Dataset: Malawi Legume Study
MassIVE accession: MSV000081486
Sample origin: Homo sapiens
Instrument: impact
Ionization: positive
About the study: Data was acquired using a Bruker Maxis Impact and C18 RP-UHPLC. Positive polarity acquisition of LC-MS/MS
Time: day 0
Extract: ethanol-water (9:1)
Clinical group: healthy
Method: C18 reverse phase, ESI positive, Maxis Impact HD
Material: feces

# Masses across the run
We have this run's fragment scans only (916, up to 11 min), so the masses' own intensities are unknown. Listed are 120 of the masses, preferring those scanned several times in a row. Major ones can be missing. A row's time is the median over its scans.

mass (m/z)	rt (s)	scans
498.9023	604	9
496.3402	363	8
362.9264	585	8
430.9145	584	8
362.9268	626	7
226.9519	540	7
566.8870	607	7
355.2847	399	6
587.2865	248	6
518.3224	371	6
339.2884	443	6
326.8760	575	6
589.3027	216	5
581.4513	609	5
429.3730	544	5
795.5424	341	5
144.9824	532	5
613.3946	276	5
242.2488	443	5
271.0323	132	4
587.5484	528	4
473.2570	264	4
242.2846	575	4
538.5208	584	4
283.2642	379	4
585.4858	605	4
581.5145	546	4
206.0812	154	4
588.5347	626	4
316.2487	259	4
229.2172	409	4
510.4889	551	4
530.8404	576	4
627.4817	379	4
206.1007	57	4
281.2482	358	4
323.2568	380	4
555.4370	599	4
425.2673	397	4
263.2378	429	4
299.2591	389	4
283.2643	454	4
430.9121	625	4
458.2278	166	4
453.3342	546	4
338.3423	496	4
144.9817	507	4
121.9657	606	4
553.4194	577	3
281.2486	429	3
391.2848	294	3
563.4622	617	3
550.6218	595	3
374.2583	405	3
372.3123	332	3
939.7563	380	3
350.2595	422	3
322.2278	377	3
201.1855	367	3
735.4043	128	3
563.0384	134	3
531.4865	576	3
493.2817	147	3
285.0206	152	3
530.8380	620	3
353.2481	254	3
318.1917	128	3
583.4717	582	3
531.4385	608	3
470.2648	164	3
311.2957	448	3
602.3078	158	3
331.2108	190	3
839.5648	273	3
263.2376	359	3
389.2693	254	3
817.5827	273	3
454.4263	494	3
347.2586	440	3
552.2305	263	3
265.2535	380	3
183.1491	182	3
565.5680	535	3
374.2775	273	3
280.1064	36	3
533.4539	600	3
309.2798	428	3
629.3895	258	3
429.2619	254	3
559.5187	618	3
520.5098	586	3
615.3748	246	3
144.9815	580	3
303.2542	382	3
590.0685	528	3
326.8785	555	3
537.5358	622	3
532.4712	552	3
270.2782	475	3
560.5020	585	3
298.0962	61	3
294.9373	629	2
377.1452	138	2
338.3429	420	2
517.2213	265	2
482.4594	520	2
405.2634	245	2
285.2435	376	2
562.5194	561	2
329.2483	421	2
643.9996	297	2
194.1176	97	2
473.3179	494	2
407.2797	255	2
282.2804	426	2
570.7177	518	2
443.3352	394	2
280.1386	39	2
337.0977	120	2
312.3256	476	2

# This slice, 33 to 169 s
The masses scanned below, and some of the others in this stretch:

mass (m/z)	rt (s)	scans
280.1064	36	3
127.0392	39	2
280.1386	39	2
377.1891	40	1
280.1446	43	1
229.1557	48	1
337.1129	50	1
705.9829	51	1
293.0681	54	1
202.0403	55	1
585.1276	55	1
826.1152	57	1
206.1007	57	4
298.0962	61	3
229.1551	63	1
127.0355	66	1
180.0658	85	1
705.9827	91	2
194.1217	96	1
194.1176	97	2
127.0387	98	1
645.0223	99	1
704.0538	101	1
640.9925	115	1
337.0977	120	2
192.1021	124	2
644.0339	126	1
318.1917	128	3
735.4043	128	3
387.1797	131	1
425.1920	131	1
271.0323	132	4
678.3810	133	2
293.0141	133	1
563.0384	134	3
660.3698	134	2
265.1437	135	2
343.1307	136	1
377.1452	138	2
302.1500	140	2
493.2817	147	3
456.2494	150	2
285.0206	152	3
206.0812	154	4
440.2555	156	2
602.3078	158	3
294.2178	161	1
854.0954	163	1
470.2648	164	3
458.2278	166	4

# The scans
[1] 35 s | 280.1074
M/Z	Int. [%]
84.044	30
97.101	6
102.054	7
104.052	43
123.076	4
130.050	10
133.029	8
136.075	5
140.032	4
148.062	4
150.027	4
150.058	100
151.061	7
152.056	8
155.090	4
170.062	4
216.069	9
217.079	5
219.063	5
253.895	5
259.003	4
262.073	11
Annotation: Low-mass fragments fit 130.050 C5H8NO3+, 102.054 C4H8NO2+, 97.101 C7H13+, 84.044 C4H6NO+.

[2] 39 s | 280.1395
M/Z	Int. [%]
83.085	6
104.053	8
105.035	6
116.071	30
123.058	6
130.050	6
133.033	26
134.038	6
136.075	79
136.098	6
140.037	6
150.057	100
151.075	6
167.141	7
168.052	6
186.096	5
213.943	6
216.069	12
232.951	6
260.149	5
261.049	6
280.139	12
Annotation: Low-mass fragments fit 130.050 C5H8NO3+, 116.071 C5H10NO2+, 83.085 C6H11+. Candidate ion formulas, none certain: C12H26NO2S2+ 0.09.

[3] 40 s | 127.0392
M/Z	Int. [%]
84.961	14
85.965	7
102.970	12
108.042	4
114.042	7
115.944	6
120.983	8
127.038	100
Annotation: Best ion formula, uncertain: C6H7O3+. This spectrum alone may not be enough to confirm it.

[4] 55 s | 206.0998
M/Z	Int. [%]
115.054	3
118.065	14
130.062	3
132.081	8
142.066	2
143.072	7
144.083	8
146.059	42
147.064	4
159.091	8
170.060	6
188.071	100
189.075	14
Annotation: Low-mass fragments fit 132.081 C9H10N+.

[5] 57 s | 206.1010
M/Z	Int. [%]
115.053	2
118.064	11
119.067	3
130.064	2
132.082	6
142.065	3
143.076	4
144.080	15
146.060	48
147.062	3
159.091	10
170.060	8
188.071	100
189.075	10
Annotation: Low-mass fragments fit 144.080 C10H10N+, 132.082 C9H10N+.

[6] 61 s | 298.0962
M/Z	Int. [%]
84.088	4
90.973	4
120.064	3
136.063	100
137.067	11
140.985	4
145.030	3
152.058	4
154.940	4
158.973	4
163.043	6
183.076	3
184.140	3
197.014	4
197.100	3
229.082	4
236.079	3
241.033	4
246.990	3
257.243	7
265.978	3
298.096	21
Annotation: C11H16N5O3S+; most likely C11H15N5O3S as [M+H]+. No structure assigned. (p = 0.90).
Candidates for C11H15N5O3S [M+H]+, with the chance of each:
  5'-methylthioadenosine, CSCC1OC(n2cnc3c(N)ncnc32)C(O)C1O (22%)
  CC1(n2cnc3c(N)ncnc32)OC(CO)C(O)C1S (3%)
  other (75%)
Peak assignments:
  163.043: C6H11O3S+
  298.096: precursor

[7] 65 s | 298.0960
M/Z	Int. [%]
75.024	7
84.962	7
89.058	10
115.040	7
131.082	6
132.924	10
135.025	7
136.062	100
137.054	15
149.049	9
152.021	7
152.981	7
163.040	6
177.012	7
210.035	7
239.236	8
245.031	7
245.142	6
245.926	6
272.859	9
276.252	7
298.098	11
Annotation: Tentatively 5'-methylthioadenosine, CSCC1OC(n2cnc3c(N)ncnc32)C(O)C1O or a related isomer (C11H15N5O3S, [M+H]+). (p = 0.56). Class: 5'-deoxyribonucleosides.
Candidates for C11H15N5O3S [M+H]+, with the chance of each:
  5'-methylthioadenosine, CSCC1OC(n2cnc3c(N)ncnc32)C(O)C1O (36%)
  CC1(n2cnc3c(N)ncnc32)OC(CO)C(O)C1S (8%)
  CSC1C(O)C(CO)OC1n1cnc2c(N)ncnc21 (7%)
  other (49%)
Peak assignments:
  131.082: C5H11N2O2+
  135.025: C8H7S+
  136.062: C5H6N5+
  177.012: C8H5N2OS+
  298.098: precursor

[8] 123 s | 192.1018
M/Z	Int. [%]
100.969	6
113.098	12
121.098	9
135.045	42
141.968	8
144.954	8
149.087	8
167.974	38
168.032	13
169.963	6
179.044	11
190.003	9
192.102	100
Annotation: Best ion formula, uncertain: C11H14NO2+.

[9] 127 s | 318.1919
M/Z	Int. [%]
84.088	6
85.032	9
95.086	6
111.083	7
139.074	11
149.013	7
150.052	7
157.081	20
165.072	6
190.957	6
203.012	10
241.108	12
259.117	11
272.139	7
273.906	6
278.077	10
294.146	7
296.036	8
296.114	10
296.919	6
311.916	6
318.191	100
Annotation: Composition C15H28NO6+; not identified further. A better scan would help confirm this.

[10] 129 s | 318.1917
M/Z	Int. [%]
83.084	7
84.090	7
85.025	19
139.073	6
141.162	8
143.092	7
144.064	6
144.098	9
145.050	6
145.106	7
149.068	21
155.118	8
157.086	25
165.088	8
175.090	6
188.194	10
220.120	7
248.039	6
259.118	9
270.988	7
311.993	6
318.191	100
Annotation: Best ion formula, uncertain: C15H28NO6+. A better scan would help confirm this.

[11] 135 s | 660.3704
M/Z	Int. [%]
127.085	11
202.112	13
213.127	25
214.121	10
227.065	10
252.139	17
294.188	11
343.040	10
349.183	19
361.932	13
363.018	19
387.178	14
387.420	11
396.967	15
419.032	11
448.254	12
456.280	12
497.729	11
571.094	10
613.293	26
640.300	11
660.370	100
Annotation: Best ion formula, uncertain: C32H50N7O8+. A better scan would help confirm this.

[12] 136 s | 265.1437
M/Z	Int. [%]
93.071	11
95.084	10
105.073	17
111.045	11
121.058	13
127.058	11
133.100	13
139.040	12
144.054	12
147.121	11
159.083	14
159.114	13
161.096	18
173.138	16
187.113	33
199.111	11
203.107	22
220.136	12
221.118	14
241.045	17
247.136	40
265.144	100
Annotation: C15H21O4+; most likely C15H20O4 as [M+H]+. No structure assigned.

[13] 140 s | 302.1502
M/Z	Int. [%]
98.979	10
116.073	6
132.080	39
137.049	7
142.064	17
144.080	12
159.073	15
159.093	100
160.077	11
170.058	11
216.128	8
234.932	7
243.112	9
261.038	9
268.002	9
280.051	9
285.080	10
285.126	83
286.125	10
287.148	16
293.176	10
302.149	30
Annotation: Composition C16H20N3O3+; not identified further.

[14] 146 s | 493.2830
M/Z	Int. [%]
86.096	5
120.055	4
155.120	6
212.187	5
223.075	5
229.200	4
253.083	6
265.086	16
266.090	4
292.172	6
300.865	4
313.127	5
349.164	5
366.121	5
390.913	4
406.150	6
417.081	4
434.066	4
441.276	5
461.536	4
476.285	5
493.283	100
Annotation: Composition C28H37N4O4+; not identified further. A better scan would help confirm this.

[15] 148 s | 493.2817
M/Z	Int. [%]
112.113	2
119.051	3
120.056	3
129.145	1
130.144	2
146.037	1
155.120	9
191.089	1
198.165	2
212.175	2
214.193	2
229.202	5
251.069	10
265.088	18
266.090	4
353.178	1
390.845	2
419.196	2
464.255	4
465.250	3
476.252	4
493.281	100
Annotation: C28H37N4O4+; most likely C28H36N4O4 as [M+H]+. No structure assigned. (p = 0.88).
Candidates for C28H36N4O4 [M+H]+, with the chance of each:
  O=C1C2c3cc(ccc3OC2c2ccc(O)cc2)C2CC(O)=NCCCN1CCCCNCCCN2 (27%)
  O=C1CC2NCCCNCCCCN(CCCN1)C(=O)C=Cc1ccc(O)c(c1)Oc1ccc2cc1 (15%)
  O=C1CC2NCCCNCCCCN(CCCN1)C(=O)C1c3c(cccc32)OC1c1ccc(O)cc1 (14%)
  other (44%)
Peak assignments:
  112.113: C7H14N+
  120.056: C6H6N3+
  212.175: C11H22N3O+
  229.202: C11H25N4O+
  251.069: C16H11O3+
  419.196: C25H27N2O4+
  464.255: C27H34N3O4+
  465.250: C26H33N4O4+
  476.252: C28H34N3O4+
  493.281: precursor

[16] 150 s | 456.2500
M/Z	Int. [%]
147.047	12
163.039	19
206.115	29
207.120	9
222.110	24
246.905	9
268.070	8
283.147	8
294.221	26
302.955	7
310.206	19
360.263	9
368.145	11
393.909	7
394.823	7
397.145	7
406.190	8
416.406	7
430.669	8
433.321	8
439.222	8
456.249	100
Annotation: Best ion formula, uncertain: C25H34N3O5+.

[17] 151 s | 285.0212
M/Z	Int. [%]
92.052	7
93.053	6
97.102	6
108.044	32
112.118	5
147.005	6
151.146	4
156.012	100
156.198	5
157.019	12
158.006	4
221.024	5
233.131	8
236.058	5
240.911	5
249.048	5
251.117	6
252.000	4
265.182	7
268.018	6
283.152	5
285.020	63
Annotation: Tentatively Sulfaclozine, Nc1ccc(S(=O)(=O)Nc2cncc(Cl)n2)cc1 (C10H9ClN4O2S, [M+H]+). (p = 0.56).
Candidates for C10H9ClN4O2S [M+H]+, with the chance of each:
  Sulfaclozine, Nc1ccc(S(=O)(=O)Nc2cncc(Cl)n2)cc1 (56%)
  Sulfachloropyridazine, Nc1ccc(S(=O)(=O)Nc2ccc(Cl)nn2)cc1 (35%)
  sulfachlorpyrazine, Nc1ccc(S(=O)(=O)Nc2cnc(Cl)cn2)cc1 (5%)
  other (4%)
Peak assignments:
  108.044: C6H6NO+
  156.012: C6H6NO2S+
  221.024: C9H6ClN4O+
  285.020: precursor

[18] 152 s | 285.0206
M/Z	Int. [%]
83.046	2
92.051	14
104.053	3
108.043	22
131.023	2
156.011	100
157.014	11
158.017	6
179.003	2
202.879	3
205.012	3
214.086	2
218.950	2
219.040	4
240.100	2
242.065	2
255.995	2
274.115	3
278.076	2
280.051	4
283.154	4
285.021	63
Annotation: Tentatively Sulfachloropyridazine, Nc1ccc(S(=O)(=O)Nc2ccc(Cl)nn2)cc1 (C10H9ClN4O2S, [M+H]+). A better scan would help confirm this. (p = 0.54).
Candidates for C10H9ClN4O2S [M+H]+, with the chance of each:
  Sulfachloropyridazine, Nc1ccc(S(=O)(=O)Nc2ccc(Cl)nn2)cc1 (54%)
  Sulfaclozine, Nc1ccc(S(=O)(=O)Nc2cncc(Cl)n2)cc1 (33%)
  sulfachlorpyrazine, Nc1ccc(S(=O)(=O)Nc2cnc(Cl)cn2)cc1 (3%)
  other (10%)
Peak assignments:
  156.011: C6H6NO2S+
  285.021: precursor

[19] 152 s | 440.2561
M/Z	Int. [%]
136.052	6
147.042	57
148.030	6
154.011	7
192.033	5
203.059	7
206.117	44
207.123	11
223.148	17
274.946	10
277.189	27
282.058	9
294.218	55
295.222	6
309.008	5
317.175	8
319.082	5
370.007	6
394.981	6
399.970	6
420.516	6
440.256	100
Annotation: C25H34N3O4+; most likely C25H33N3O4 as [M+H]+. No structure assigned. (p = 0.81).
Candidates for C25H33N3O4 [M+H]+, with the chance of each:
  O=C(C=Cc1ccc(O)cc1)NCCCCNCCCNC(=O)CCc1ccc(O)cc1 (in silico) (16%)
  O=C(C=Cc1ccc(O)cc1)NCCCNCCCCNC(=O)CCc1ccc(O)cc1 (in silico) (3%)
  other (81%)
Peak assignments:
  206.117: C12H16NO2+
  223.148: C17H19+
  277.189: C16H25N2O2+
  294.218: C16H28N3O2+
  317.175: C19H25O4+
  440.256: precursor

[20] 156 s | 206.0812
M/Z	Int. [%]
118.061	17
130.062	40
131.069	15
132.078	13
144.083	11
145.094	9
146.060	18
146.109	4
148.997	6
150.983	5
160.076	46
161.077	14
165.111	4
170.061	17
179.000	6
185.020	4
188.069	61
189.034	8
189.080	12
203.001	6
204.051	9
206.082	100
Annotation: Composition C11H12NO3+; not identified further. A better scan would help confirm this.

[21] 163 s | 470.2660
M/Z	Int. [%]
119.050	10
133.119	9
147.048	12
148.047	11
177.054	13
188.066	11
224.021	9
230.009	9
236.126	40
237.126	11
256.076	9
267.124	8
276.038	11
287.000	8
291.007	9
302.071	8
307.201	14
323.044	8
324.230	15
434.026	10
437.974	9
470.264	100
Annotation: Best ion formula, uncertain: C26H36N3O5+. A better scan would help confirm this.

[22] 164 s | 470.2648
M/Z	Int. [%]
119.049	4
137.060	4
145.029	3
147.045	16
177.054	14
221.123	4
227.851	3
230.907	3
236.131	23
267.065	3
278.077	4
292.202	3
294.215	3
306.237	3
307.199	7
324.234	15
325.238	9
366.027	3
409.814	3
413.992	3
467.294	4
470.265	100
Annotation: C26H36N3O5+; most likely C26H35N3O5 as [M+H]+. No structure assigned. A better scan would help confirm this. (p = 0.71).
Peak assignments:
  119.049: C8H7O+
  137.060: C8H9O2+
  145.029: C9H5O2+
  147.045: C9H7O2+
  177.054: C10H9O3+
  267.065: C16H11O4+
  278.077: C12H12N3O5+
  292.202: C16H26N3O2+
  324.234: C22H30NO+
  470.265: precursor

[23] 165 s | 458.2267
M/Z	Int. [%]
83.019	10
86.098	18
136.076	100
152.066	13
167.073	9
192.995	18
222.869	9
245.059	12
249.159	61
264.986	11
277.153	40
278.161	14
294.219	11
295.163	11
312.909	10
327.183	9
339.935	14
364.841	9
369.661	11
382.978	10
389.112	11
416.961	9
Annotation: C24H32N3O6+; most likely C24H31N3O6 as [M+H]+. No structure assigned. (p = 0.74).
Candidates for C24H31N3O6 [M+H]+, with the chance of each:
  Tyr-Leu-Tyr, CC(C)CC(NC(=O)C(N)Cc1ccc(O)cc1)C(=O)NC(Cc1ccc(O)cc1)C(=O)O (22%)
  Tyr-Ile-Tyr, CCC(C)C(NC(=O)C(N)Cc1ccc(O)cc1)C(=O)NC(Cc1ccc(O)cc1)C(=O)O (17%)
  Tyr-Tyr-Leu, CC(C)CC(NC(=O)C(Cc1ccc(O)cc1)NC(=O)C(N)Cc1ccc(O)cc1)C(=O)O (8%)
  Leu-Tyr-Tyr, CC(C)CC(N)C(=O)NC(Cc1ccc(O)cc1)C(=O)NC(Cc1ccc(O)cc1)C(=O)O (6%)
  other (47%)
Peak assignments:
  136.076: C8H10NO+
  152.066: C3H10N3O4+
  245.059: C17H9O2+
  249.159: C14H21N2O2+
  277.153: C15H21N2O3+
  278.161: C12H24NO6+
  295.163: C15H23N2O4+

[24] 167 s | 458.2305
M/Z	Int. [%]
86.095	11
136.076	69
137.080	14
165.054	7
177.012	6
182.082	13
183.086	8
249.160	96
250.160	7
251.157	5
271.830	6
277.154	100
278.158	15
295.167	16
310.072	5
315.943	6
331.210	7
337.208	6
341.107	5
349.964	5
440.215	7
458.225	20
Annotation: Tentatively Tyr-Leu-Tyr, CC(C)CC(NC(=O)C(N)Cc1ccc(O)cc1)C(=O)NC(Cc1ccc(O)cc1)C(=O)O or a related isomer (C24H31N3O6, [M+H]+). (p = 0.51).
Candidates for C24H31N3O6 [M+H]+, with the chance of each:
  Tyr-Leu-Tyr, CC(C)CC(NC(=O)C(N)Cc1ccc(O)cc1)C(=O)NC(Cc1ccc(O)cc1)C(=O)O (16%)
  Tyr-Ile-Tyr, CCC(C)C(NC(=O)C(N)Cc1ccc(O)cc1)C(=O)NC(Cc1ccc(O)cc1)C(=O)O (7%)
  Leu-Tyr-Tyr, CC(C)CC(N)C(=O)NC(Cc1ccc(O)cc1)C(=O)NC(Cc1ccc(O)cc1)C(=O)O (7%)
  Ile-Tyr-Tyr, CCC(C)C(N)C(=O)NC(Cc1ccc(O)cc1)C(=O)NC(Cc1ccc(O)cc1)C(=O)O (4%)
  other (66%)
Peak assignments:
  86.095: C5H12N+
  136.076: C8H10NO+
  165.054: C9H9O3+
  182.082: C9H12NO3+
  183.086: C6H15O6+
  249.160: C14H21N2O2+
  250.160: C18H20N+
  277.154: C15H21N2O3+
  440.215: C24H30N3O5+
  458.225: precursor

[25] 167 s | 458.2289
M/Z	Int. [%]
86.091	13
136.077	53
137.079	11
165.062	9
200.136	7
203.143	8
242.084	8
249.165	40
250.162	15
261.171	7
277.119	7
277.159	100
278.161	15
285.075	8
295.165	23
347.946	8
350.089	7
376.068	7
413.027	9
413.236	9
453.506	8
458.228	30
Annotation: C24H32N3O6+; most likely C24H31N3O6 as [M+H]+. No structure assigned. (p = 0.77).
Candidates for C24H31N3O6 [M+H]+, with the chance of each:
  Leu-Tyr-Tyr, CC(C)CC(N)C(=O)NC(Cc1ccc(O)cc1)C(=O)NC(Cc1ccc(O)cc1)C(=O)O (19%)
  Tyr-Leu-Tyr, CC(C)CC(NC(=O)C(N)Cc1ccc(O)cc1)C(=O)NC(Cc1ccc(O)cc1)C(=O)O (19%)
  Tyr-Ile-Tyr, CCC(C)C(NC(=O)C(N)Cc1ccc(O)cc1)C(=O)NC(Cc1ccc(O)cc1)C(=O)O (17%)
  Ile-Tyr-Tyr, CCC(C)C(N)C(=O)NC(Cc1ccc(O)cc1)C(=O)NC(Cc1ccc(O)cc1)C(=O)O (4%)
  other (41%)
Peak assignments:
  136.077: C8H10NO+
  203.143: C14H19O+
  249.165: C19H21+
  277.119: C14H17N2O4+
  277.159: C20H21O+
  285.075: C16H13O5+
  295.165: C15H23N2O4+
  458.228: precursor

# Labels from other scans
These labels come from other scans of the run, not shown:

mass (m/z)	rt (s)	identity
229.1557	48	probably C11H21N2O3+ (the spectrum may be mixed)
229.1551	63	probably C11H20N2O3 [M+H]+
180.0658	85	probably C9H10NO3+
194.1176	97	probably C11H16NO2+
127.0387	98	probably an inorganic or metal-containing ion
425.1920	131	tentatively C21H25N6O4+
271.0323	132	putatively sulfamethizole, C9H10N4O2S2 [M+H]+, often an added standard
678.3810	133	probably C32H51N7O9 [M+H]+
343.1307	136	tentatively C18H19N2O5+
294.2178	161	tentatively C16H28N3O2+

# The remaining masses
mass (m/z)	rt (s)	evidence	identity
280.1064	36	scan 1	unassigned
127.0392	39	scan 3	tentatively C6H7O3+
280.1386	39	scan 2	unassigned
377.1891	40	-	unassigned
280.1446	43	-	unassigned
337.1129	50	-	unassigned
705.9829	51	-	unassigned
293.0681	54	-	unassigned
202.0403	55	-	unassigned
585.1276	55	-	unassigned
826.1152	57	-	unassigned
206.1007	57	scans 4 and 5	unassigned
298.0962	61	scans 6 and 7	tentatively 5'-methylthioadenosine or an isomer, C11H15N5O3S [M+H]+
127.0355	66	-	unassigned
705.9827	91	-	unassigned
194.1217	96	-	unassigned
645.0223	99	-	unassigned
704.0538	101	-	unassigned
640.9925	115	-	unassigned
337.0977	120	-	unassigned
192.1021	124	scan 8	tentatively C11H14NO2+
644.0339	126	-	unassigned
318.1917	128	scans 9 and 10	probably C15H28NO6+
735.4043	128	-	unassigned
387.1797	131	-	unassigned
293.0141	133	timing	probably [M+Na]+ of the molecule that gives 271.0323 (putatively sulfamethizole), often an added standard
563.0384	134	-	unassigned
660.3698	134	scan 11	tentatively C32H50N7O8+
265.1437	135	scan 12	probably C15H20O4 [M+H]+
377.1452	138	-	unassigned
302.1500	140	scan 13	probably C16H20N3O3+
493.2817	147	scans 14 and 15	probably C28H36N4O4 [M+H]+
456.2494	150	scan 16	tentatively C25H34N3O5+
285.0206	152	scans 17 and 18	tentatively Sulfaclozine, C10H9ClN4O2S [M+H]+, often an added standard
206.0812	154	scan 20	probably C11H12NO3+
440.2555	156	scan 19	probably C25H33N3O4 [M+H]+
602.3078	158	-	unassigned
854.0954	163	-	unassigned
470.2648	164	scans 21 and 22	probably C26H35N3O5 [M+H]+
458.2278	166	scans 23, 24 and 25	tentatively Tyr-Leu-Tyr or an isomer, C24H31N3O6 [M+H]+

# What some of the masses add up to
- At 132 s, 2 masses probably come from one molecule, putatively sulfamethizole (C9H10N4O2S2), often an added standard: 271.0323 [M+H]+ and 293.0141 [M+Na]+.